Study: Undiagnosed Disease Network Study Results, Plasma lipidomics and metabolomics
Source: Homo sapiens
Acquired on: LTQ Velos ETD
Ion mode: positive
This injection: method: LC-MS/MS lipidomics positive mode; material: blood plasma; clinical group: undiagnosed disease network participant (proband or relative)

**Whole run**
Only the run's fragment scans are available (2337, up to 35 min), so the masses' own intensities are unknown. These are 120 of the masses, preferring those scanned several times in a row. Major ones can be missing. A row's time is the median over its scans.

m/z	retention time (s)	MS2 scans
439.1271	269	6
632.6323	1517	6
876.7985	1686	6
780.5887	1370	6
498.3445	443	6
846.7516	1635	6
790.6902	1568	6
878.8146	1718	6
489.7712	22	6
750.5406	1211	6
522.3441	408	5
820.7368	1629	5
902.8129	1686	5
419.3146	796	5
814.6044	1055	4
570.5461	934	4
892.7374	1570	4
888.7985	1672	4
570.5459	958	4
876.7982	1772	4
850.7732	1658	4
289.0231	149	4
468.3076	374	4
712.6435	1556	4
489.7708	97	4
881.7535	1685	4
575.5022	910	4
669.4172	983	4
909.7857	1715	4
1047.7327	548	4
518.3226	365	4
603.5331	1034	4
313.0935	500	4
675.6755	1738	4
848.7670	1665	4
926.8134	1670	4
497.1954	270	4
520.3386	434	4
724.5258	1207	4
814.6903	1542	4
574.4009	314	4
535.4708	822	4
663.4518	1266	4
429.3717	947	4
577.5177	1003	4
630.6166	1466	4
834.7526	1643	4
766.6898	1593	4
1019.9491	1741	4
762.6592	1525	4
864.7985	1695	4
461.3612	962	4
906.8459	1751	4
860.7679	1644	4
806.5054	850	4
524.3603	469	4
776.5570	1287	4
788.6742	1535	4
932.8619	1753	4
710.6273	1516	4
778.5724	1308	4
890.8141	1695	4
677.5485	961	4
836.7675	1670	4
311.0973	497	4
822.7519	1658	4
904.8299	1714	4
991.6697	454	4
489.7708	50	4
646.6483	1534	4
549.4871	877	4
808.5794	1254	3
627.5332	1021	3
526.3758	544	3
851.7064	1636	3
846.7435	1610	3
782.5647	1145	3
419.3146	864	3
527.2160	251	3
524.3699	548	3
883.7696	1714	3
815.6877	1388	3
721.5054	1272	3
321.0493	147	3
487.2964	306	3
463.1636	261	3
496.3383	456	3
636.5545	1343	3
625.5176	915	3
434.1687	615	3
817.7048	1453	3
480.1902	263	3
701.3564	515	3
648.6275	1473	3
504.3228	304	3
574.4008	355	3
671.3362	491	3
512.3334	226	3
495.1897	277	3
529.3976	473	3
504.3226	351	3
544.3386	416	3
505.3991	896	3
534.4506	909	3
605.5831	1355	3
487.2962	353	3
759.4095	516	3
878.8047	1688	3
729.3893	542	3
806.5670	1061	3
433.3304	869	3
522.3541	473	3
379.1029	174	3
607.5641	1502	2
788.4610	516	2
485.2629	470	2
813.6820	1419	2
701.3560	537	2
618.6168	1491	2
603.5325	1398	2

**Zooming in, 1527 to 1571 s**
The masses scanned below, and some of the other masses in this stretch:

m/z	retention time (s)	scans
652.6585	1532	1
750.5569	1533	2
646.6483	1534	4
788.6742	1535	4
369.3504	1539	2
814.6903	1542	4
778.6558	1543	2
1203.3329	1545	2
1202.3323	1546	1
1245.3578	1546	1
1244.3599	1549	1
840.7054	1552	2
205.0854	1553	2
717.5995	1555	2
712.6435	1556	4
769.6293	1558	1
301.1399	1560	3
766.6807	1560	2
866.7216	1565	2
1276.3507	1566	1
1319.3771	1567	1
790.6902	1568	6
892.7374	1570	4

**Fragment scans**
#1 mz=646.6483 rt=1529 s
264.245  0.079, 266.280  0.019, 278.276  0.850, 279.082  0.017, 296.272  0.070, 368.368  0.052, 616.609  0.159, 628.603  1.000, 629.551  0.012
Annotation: Composition C43H84NO2+; not identified further. A better scan would help confirm this. Much of the strong signal is not assigned to this ion.

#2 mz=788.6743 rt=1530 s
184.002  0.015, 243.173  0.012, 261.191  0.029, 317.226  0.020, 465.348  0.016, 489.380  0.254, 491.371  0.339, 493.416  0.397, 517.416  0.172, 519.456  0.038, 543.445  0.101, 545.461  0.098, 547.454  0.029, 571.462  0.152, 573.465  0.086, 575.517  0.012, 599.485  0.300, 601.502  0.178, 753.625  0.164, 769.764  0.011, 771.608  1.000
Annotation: Composition C49H90NO6+; not identified further.

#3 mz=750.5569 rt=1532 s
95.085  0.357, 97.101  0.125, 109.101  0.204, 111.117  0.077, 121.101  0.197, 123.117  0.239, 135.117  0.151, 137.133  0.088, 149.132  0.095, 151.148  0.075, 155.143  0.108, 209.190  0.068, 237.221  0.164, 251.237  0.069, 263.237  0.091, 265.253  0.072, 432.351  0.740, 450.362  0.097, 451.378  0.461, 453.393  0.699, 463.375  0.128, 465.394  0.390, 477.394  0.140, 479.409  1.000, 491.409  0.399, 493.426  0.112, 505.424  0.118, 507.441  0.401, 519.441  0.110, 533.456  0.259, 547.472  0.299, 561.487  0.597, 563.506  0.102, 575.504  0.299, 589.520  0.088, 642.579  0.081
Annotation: Fragments with one fitting formula: 155.143 C10H19O+, 151.148 C11H19+, 149.132 C11H17+, 137.133 C10H17+, 135.117 C10H15+, 123.117 C9H15+, 121.101 C9H13+, 111.117 C8H15+, 109.101 C8H13+, 97.101 C7H13+, 95.085 C7H11+.

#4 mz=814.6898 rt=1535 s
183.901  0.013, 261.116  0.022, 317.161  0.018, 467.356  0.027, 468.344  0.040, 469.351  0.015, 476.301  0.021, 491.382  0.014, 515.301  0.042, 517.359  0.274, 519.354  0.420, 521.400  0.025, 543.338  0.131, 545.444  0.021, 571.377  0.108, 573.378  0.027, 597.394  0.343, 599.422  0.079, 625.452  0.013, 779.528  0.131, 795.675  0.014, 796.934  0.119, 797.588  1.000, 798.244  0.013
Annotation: Tentative composition C51H92NO6+. A better scan would help confirm this. Much of the strong signal is not assigned to this ion.

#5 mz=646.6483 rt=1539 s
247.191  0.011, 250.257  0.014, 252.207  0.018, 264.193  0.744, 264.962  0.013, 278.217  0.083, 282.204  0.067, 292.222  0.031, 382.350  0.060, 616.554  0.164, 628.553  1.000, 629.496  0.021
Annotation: Composition C43H84NO2+; not identified further. A better scan would help confirm this. Much of the strong signal is not assigned to this ion.

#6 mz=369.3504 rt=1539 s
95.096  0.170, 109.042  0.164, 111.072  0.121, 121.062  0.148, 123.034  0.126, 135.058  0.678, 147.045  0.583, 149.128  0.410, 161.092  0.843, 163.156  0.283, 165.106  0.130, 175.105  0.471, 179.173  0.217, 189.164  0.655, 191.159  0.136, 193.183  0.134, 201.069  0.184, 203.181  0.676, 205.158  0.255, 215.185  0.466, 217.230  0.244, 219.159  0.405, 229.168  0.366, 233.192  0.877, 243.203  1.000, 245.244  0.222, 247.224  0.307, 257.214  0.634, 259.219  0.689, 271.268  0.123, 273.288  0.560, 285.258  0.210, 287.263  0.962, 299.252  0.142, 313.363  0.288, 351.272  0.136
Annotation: Tentative composition C27H45+. A better scan would help confirm this. Much of the strong signal is not assigned to this ion.

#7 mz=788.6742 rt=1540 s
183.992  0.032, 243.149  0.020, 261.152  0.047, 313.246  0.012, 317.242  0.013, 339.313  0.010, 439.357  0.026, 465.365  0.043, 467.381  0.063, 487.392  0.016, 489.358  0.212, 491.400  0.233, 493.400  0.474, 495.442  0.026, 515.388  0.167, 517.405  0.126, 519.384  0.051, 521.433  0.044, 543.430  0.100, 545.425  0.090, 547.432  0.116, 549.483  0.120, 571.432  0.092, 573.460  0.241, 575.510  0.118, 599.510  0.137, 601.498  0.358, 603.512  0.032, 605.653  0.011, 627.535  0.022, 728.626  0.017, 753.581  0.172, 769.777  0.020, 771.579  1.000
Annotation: Tentative composition C49H90NO6+. Much of the strong signal is not assigned to this ion.

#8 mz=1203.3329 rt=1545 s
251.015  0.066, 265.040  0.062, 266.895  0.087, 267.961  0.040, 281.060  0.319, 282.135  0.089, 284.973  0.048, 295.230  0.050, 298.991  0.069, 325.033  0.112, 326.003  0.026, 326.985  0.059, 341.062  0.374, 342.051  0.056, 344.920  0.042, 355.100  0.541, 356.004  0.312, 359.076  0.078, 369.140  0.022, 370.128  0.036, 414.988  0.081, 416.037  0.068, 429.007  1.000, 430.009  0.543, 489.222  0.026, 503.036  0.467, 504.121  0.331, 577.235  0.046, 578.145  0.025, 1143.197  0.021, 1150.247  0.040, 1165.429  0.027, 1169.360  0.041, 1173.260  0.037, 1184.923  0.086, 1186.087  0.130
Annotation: Likely siloxane background ion. A better scan would help confirm this.

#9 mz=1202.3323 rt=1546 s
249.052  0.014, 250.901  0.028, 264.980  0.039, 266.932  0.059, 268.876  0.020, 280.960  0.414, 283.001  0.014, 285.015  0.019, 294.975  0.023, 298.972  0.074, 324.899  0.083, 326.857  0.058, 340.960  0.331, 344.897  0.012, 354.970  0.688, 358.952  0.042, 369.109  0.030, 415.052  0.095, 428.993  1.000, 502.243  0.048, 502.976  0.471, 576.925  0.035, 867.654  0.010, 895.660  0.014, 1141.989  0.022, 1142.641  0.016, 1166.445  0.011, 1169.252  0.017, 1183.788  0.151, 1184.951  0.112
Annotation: Likely siloxane background ion. A better scan would help confirm this.

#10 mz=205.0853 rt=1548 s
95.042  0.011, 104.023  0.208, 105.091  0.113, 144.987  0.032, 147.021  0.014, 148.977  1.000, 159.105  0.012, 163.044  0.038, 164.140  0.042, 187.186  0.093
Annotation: Tentative composition C12H13O3+. A better scan would help confirm this. Much of the strong signal is not assigned to this ion.

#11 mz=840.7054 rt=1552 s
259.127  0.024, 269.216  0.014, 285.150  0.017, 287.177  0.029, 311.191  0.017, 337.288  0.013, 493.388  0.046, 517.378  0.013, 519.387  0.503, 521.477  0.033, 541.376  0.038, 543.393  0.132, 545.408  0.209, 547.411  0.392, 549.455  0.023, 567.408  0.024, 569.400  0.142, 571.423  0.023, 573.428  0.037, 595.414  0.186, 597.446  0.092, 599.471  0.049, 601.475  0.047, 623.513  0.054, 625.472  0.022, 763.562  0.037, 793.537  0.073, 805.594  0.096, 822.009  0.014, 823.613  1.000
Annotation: Tentative composition C53H94NO6+. Much of the strong signal is not assigned to this ion.

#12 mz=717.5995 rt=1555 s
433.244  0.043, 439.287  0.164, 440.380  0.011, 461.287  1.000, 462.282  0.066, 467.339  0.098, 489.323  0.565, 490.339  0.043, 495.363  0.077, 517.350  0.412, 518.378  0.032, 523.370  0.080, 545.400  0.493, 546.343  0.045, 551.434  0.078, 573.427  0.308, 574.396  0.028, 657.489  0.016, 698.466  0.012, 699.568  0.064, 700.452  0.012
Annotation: Composition C43H82NaO6+; not identified further. A better scan would help confirm this. Much of the strong signal is not assigned to this ion.

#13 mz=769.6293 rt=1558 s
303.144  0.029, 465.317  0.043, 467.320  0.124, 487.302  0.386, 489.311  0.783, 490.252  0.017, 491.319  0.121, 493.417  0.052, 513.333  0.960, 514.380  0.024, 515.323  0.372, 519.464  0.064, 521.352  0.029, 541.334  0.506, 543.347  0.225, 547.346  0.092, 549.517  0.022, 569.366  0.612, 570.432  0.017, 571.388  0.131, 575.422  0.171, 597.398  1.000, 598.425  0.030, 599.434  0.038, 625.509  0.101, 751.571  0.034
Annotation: Tentative composition C47H86NaO6+. A better scan would help confirm this. Much of the strong signal is not assigned to this ion.

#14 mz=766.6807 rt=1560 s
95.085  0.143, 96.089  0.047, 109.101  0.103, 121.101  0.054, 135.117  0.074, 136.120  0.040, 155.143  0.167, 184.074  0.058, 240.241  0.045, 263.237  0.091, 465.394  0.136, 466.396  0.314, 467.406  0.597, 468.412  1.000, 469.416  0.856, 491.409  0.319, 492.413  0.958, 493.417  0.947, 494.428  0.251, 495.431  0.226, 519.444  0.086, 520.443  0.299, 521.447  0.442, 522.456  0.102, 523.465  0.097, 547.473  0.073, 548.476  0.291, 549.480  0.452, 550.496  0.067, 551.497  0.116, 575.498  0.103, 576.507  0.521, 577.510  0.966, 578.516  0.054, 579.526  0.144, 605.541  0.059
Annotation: Composition C47H90NO6+; not identified further. What was isolated is the M+2 isotope of that ion.

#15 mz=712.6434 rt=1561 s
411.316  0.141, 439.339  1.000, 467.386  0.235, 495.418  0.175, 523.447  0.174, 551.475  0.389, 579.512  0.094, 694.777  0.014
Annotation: Tentative composition C43H86NO6+. Much of the strong signal is not assigned to this ion.

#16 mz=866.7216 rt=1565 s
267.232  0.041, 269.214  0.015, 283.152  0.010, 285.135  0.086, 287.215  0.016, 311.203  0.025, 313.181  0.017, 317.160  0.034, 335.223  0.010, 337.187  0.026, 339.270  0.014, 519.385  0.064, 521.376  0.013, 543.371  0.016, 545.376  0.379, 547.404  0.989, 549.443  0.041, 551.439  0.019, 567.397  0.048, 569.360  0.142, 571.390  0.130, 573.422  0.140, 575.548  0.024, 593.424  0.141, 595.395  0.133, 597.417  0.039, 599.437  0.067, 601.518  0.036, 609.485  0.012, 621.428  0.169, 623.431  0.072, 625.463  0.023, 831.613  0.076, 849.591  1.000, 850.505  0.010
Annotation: Tentative composition C55H96NO6+.

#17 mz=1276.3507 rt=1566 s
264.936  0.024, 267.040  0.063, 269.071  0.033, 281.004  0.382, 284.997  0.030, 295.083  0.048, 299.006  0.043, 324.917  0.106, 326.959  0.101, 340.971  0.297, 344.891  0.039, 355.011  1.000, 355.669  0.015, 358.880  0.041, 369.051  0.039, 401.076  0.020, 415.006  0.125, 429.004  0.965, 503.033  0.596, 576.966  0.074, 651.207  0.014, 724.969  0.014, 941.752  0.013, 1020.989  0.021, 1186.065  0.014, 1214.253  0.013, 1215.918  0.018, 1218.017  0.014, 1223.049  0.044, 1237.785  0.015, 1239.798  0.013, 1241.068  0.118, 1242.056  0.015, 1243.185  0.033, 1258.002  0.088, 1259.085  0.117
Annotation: Likely siloxane background ion. A better scan would help confirm this.

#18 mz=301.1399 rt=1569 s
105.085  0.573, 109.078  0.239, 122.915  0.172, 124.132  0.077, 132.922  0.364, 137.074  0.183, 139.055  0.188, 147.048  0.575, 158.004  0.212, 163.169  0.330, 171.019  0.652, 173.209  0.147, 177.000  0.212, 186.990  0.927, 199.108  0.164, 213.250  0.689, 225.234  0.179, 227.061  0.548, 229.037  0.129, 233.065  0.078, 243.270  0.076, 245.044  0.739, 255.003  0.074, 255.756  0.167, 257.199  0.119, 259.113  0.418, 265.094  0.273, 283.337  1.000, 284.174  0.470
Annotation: Tentative composition C16H22NaO4+. A better scan would help confirm this.

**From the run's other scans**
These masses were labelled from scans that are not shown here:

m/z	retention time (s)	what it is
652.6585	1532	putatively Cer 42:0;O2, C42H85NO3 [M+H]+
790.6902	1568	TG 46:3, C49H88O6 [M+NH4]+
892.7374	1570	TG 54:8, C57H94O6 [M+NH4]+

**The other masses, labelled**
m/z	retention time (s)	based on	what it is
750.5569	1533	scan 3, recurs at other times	unassigned (perhaps background, or a peak's tail)
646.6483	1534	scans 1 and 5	probably C43H84NO2+ (the spectrum may be mixed)
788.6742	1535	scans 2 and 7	probably C49H90NO6+
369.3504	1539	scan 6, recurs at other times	tentatively C27H45+ (the spectrum may be mixed) (perhaps background, or a peak's tail)
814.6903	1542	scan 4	tentatively C51H92NO6+ (the spectrum may be mixed)
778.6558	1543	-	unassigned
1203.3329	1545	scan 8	probably a siloxane background ion
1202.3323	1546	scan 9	probably a siloxane background ion
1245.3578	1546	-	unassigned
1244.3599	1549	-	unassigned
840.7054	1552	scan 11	tentatively C53H94NO6+ (the spectrum may be mixed)
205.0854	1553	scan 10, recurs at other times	tentatively C12H13O3+ (the spectrum may be mixed) (perhaps background, or a peak's tail)
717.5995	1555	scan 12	probably C43H82NaO6+ (the spectrum may be mixed)
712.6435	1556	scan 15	tentatively C43H86NO6+ (the spectrum may be mixed)
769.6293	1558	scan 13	tentatively C47H86NaO6+ (the spectrum may be mixed)
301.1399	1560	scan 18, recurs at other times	tentatively C16H22NaO4+ (perhaps background, or a peak's tail)
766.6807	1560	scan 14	perhaps an isotope peak of C47H90NO6+
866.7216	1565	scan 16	tentatively C55H96NO6+
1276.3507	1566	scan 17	probably a siloxane background ion
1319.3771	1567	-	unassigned